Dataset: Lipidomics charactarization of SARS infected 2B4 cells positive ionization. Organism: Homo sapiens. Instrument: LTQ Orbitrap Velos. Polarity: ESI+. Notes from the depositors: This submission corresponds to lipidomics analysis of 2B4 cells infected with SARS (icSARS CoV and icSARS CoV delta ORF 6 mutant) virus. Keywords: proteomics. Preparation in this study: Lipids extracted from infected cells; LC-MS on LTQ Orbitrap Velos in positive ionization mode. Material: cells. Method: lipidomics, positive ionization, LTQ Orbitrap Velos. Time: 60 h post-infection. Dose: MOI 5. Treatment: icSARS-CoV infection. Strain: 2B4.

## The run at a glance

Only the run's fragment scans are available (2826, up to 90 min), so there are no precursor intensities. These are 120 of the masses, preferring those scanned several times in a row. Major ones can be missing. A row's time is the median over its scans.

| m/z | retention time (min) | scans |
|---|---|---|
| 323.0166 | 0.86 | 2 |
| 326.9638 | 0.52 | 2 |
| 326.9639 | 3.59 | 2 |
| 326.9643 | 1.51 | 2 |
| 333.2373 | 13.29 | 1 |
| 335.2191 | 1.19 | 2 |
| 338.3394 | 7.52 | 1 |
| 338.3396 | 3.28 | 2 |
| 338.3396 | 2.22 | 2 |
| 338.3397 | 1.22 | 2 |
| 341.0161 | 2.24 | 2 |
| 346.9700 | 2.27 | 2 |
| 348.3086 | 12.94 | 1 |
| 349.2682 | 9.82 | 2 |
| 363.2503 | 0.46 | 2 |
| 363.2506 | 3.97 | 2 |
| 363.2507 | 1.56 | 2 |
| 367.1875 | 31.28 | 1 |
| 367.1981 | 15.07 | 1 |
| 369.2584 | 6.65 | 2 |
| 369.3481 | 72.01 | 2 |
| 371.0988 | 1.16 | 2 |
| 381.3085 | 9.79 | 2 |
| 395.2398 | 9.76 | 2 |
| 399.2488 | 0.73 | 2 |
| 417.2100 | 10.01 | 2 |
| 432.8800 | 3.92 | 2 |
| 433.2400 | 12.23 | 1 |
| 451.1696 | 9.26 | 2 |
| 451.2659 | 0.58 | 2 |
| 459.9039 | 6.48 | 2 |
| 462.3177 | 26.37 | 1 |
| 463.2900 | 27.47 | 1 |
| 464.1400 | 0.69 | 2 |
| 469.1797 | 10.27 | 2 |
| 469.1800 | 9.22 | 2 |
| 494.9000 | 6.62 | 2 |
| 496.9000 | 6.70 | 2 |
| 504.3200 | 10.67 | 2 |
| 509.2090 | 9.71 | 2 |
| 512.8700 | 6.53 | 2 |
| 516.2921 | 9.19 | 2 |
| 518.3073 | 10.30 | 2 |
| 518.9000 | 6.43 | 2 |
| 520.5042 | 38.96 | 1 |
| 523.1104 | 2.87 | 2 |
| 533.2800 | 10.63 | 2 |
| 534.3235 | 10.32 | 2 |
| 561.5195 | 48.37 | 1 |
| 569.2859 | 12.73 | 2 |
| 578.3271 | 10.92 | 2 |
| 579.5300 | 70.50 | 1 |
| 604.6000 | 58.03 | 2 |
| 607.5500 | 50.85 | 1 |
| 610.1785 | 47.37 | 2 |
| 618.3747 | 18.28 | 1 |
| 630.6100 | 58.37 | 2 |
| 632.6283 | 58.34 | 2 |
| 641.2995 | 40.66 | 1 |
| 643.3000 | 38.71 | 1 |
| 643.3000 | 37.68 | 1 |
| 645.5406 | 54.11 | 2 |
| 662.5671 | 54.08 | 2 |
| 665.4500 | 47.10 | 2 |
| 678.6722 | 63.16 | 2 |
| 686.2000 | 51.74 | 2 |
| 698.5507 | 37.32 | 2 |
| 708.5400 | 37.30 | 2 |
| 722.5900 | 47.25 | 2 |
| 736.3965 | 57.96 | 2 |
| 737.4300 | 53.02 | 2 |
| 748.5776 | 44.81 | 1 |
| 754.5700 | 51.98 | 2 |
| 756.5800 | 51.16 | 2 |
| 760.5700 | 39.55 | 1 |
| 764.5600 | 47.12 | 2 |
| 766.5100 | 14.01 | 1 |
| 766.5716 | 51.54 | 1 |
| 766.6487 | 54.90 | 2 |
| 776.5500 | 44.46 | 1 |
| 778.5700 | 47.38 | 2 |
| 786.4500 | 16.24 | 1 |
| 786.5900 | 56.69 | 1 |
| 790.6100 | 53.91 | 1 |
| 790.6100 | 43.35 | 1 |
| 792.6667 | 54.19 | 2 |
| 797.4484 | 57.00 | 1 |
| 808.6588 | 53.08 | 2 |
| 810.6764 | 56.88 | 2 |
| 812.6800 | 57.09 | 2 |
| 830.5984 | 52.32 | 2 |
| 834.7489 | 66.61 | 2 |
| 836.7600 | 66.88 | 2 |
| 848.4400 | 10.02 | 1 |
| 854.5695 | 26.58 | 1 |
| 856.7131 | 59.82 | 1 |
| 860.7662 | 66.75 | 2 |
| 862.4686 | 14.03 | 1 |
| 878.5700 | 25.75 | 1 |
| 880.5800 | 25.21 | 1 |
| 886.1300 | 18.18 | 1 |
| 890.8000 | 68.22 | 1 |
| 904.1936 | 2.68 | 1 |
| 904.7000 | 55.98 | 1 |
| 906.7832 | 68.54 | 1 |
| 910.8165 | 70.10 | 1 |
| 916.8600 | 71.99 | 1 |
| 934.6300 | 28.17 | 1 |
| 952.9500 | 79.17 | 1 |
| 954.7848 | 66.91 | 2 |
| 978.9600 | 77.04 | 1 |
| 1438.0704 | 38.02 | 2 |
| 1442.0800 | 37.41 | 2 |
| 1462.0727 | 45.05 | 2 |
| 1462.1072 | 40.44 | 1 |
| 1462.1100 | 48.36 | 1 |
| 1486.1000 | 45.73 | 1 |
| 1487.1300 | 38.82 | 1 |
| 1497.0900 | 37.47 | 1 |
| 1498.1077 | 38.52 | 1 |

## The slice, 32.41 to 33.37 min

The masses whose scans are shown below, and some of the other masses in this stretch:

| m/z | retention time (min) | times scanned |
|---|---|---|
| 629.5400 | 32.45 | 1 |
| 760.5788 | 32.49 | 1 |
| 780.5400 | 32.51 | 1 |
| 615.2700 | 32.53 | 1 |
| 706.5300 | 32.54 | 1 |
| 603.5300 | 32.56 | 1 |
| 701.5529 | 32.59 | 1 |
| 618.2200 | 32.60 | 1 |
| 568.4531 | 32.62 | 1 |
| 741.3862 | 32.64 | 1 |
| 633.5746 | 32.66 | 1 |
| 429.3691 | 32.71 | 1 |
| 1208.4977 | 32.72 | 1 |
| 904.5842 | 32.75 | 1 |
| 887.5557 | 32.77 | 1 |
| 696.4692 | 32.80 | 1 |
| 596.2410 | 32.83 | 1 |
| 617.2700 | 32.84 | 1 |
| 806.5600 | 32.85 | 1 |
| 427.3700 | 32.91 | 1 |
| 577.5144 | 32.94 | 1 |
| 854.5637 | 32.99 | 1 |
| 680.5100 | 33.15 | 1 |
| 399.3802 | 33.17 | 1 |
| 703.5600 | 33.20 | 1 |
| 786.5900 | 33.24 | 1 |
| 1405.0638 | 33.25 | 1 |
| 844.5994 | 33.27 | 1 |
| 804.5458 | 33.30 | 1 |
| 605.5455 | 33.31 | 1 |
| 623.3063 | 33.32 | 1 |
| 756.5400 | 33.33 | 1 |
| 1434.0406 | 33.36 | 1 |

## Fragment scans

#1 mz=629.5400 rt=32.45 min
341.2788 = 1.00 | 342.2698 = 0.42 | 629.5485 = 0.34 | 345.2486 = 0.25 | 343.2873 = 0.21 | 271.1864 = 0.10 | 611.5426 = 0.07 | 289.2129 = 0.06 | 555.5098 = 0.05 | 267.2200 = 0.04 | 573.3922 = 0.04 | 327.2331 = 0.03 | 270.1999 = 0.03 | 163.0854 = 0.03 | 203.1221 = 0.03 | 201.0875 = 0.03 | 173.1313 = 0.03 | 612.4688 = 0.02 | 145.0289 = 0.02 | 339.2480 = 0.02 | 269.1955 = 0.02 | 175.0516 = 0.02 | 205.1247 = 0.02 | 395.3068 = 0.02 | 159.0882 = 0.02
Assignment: Ion formula probably C41H73O4+. A better scan would help confirm this. (p = 0.69).
Peaks: m/z 629.5485 C41H73O4+ precursor | m/z 611.5426 C41H71O3+ | m/z 555.5098 C38H67O2+ | m/z 341.2788 C24H37O+ | m/z 289.2129 C19H29O2+ | m/z 271.1864 C15H27O4+

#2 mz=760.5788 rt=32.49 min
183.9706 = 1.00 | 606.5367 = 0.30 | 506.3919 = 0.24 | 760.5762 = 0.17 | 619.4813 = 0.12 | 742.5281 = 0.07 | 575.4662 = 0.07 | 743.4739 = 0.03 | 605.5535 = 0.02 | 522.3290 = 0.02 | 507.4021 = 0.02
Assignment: Ion formula probably C42H83NO8P+. A better scan would help confirm this. Much of the strong signal is not assigned to this ion.

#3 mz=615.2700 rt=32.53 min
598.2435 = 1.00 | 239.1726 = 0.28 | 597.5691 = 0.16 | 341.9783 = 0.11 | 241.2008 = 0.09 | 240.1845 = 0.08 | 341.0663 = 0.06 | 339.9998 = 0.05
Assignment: Precursor loses NH3 to 598.2435. Candidate ion formulas, none certain: C23H43N4O15+ 0.26; C32H43N2O8S+ 0.10.

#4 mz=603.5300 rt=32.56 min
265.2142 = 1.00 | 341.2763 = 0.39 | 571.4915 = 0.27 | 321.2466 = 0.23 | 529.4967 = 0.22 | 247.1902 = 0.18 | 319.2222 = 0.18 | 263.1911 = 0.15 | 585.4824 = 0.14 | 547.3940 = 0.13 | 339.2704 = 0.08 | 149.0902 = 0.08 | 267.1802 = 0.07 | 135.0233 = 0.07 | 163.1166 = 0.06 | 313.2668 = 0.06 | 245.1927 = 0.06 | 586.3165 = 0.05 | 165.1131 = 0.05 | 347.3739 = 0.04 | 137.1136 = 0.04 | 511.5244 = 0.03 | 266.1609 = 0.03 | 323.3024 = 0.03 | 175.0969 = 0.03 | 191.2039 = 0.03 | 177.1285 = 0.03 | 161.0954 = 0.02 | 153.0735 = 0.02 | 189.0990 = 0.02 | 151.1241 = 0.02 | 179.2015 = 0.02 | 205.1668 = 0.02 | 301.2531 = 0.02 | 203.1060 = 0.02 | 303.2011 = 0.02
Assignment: Ion formula probably C39H71O4+. A better scan would help confirm this. (p = 0.78).
Peaks: m/z 529.4967 C36H65O2+ | m/z 319.2222 C20H31O3+ | m/z 265.2142 C17H29O2+ | m/z 247.1902 C13H27O4+ | m/z 165.1131 C7H17O4+

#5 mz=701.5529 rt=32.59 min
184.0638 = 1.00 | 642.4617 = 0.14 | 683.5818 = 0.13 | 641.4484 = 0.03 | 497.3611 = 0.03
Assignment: Ion C39H78N2O6P+, likely [M+H]+ of C39H77N2O6P; structure open. (p = 0.80) Class: Sphingolipids. A better scan would help confirm this.

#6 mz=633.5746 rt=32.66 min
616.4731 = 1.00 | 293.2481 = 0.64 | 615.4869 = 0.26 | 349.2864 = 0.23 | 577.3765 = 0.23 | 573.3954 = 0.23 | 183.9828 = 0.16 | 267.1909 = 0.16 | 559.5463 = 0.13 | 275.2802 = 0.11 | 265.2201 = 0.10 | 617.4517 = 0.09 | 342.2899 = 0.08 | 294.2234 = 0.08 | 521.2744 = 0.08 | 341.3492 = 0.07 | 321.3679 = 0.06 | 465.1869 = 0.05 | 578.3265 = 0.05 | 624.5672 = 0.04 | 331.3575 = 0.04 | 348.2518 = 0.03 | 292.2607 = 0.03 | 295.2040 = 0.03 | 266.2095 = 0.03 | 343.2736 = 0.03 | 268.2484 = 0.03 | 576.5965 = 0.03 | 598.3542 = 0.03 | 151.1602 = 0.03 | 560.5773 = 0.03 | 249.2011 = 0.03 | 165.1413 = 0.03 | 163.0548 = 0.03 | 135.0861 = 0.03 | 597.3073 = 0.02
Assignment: Ion formula probably C41H77O4+. A better scan would help confirm this.

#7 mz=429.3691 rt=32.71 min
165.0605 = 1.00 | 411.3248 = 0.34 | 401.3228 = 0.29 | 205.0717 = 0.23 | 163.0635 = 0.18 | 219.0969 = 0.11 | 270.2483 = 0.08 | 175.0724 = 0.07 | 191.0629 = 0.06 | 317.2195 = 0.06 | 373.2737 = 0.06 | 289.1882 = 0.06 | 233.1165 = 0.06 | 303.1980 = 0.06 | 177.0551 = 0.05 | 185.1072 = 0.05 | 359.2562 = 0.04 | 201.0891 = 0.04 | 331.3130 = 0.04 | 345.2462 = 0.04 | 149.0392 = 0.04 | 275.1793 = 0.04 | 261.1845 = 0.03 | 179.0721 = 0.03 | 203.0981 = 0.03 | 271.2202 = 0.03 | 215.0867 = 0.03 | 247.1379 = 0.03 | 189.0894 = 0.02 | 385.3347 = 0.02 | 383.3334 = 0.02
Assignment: Ion formula probably C29H49O2+. A better scan would help confirm this. Much of the strong signal is not assigned to this ion.

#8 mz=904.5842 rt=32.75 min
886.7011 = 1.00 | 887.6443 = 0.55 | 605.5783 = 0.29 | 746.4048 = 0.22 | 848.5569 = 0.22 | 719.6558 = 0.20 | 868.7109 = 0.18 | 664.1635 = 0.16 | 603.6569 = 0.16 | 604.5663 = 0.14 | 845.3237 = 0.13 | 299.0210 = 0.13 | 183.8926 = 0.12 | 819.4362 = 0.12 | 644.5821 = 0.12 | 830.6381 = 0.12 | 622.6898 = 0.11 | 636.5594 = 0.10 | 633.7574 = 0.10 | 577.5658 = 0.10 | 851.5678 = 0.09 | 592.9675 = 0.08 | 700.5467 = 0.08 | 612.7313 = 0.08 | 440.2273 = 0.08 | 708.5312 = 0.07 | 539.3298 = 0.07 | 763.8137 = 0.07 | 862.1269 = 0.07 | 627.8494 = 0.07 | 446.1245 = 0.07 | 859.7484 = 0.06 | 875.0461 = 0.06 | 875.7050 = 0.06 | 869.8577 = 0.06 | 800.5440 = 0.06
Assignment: Ion formula probably C47H87NO13P+.

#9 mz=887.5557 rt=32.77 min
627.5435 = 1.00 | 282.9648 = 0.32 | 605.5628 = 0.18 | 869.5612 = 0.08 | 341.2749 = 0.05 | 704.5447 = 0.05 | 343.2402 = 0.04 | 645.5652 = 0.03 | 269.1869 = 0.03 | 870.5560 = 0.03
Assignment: Tentatively the lipid PI 38:4 (C47H83O13P, [M+H]+). A better scan would help confirm this. (p = 0.59)

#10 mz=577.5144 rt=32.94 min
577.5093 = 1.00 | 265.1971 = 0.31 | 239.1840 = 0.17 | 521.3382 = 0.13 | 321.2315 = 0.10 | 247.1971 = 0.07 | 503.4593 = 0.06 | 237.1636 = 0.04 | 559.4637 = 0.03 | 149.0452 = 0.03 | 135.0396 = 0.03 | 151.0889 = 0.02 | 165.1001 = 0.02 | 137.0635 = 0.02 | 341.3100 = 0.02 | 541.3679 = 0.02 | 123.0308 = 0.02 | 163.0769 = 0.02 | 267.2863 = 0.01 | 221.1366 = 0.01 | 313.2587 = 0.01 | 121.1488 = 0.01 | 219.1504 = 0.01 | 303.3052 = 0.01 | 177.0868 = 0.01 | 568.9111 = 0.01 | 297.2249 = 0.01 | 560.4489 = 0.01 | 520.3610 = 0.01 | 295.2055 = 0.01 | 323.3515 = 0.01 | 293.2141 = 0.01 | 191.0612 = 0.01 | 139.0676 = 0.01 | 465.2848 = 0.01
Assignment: Ion formula probably C37H69O4+. A better scan would help confirm this.

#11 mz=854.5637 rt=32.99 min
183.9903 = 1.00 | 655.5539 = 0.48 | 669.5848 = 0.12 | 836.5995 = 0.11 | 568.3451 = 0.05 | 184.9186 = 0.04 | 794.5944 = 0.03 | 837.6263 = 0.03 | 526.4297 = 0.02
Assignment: Ion formula probably C50H81NO8P+. A better scan would help confirm this. (p = 0.70).
Peaks: m/z 669.5848 C44H77O4+

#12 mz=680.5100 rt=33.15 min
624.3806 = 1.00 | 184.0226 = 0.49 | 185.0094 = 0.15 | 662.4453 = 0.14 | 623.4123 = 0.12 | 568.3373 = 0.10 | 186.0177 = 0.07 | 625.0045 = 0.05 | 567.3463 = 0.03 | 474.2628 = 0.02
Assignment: Ion formula probably C36H73NO8P+. What was isolated is the M+2 isotope of that ion.

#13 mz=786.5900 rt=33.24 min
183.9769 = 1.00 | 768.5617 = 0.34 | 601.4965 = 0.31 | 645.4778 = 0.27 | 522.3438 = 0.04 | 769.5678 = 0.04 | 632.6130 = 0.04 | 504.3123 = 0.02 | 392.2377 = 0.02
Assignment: Ion formula probably C44H85NO8P+. A better scan would help confirm this. (p = 0.62).
Peaks: m/z 645.4778 C36H70O7P+

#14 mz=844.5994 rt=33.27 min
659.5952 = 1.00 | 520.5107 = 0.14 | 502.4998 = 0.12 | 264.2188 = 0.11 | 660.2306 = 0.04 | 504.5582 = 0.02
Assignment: Fragments are those of a phosphatidylserine. Mass fits PS 40:2, C46H86NO10P, as [M+H]+. Sum composition; the individual chains are not resolved.
Peaks: m/z 659.5952 C43H79O4+ | m/z 502.4998 C34H64NO+ | m/z 264.2188 C13H30NO4+

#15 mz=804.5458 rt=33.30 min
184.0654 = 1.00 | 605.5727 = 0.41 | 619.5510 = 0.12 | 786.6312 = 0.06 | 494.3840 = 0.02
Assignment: Ion formula probably C46H79NO8P+. A better scan would help confirm this. (p = 0.64)

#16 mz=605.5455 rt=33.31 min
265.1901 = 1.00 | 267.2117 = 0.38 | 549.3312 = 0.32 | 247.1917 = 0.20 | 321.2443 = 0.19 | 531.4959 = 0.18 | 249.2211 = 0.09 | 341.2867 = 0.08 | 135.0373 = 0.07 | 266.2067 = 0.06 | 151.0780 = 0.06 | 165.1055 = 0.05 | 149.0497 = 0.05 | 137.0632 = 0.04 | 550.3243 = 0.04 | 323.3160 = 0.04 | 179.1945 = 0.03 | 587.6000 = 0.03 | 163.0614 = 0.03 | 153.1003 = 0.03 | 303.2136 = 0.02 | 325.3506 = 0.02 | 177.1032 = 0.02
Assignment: Ion formula C39H73O4+; adduct and structure open. A better scan would help confirm this.

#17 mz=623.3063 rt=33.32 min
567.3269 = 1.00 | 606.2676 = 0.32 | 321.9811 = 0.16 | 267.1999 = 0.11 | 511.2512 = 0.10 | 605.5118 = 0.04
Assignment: Ion formula probably C38H43N2O6+. A better scan would help confirm this.

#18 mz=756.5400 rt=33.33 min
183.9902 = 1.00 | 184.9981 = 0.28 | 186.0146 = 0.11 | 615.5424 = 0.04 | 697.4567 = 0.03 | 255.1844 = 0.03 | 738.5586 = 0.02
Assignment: Candidate ion formulas, none certain: C40H80NNaO8P+ 0.18.

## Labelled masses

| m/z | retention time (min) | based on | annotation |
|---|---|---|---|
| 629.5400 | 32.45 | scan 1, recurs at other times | tentatively C41H73O4+ (perhaps background, or a peak's tail) |
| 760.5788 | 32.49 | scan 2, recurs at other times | tentatively C42H83NO8P+ (the spectrum may be mixed) (perhaps background, or a peak's tail) |
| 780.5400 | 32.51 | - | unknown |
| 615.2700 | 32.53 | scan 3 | unknown |
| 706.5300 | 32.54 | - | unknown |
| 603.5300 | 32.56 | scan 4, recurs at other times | tentatively C39H71O4+ (perhaps background, or a peak's tail) |
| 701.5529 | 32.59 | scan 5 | probably C39H77N2O6P [M+H]+ |
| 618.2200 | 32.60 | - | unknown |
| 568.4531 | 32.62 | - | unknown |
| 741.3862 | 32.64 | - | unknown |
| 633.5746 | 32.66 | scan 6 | tentatively C41H77O4+ |
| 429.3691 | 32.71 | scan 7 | tentatively C29H49O2+ (the spectrum may be mixed) |
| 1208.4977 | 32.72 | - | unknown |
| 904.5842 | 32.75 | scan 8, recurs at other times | tentatively C47H87NO13P+ (perhaps background, or a peak's tail) |
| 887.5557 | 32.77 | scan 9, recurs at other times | tentatively PI 38:4, C47H83O13P [M+H]+ (perhaps background, or a peak's tail) |
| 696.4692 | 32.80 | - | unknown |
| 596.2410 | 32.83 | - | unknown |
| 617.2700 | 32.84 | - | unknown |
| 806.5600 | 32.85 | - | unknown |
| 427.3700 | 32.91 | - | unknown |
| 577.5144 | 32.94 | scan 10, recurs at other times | tentatively C37H69O4+ (perhaps background, or a peak's tail) |
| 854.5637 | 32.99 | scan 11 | tentatively C50H81NO8P+ |
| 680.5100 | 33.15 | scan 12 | perhaps an isotope peak of C36H73NO8P+ |
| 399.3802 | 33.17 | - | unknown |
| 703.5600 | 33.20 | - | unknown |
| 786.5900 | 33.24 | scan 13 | tentatively C44H85NO8P+ |
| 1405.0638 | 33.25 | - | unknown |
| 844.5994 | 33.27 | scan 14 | PS 40:2, C46H86NO10P [M+H]+ |
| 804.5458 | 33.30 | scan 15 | tentatively C46H79NO8P+ |
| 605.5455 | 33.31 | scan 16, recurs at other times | probably C39H73O4+ (perhaps background, or a peak's tail) |
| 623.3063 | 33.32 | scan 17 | tentatively C38H43N2O6+ |
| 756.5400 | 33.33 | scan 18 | unknown |
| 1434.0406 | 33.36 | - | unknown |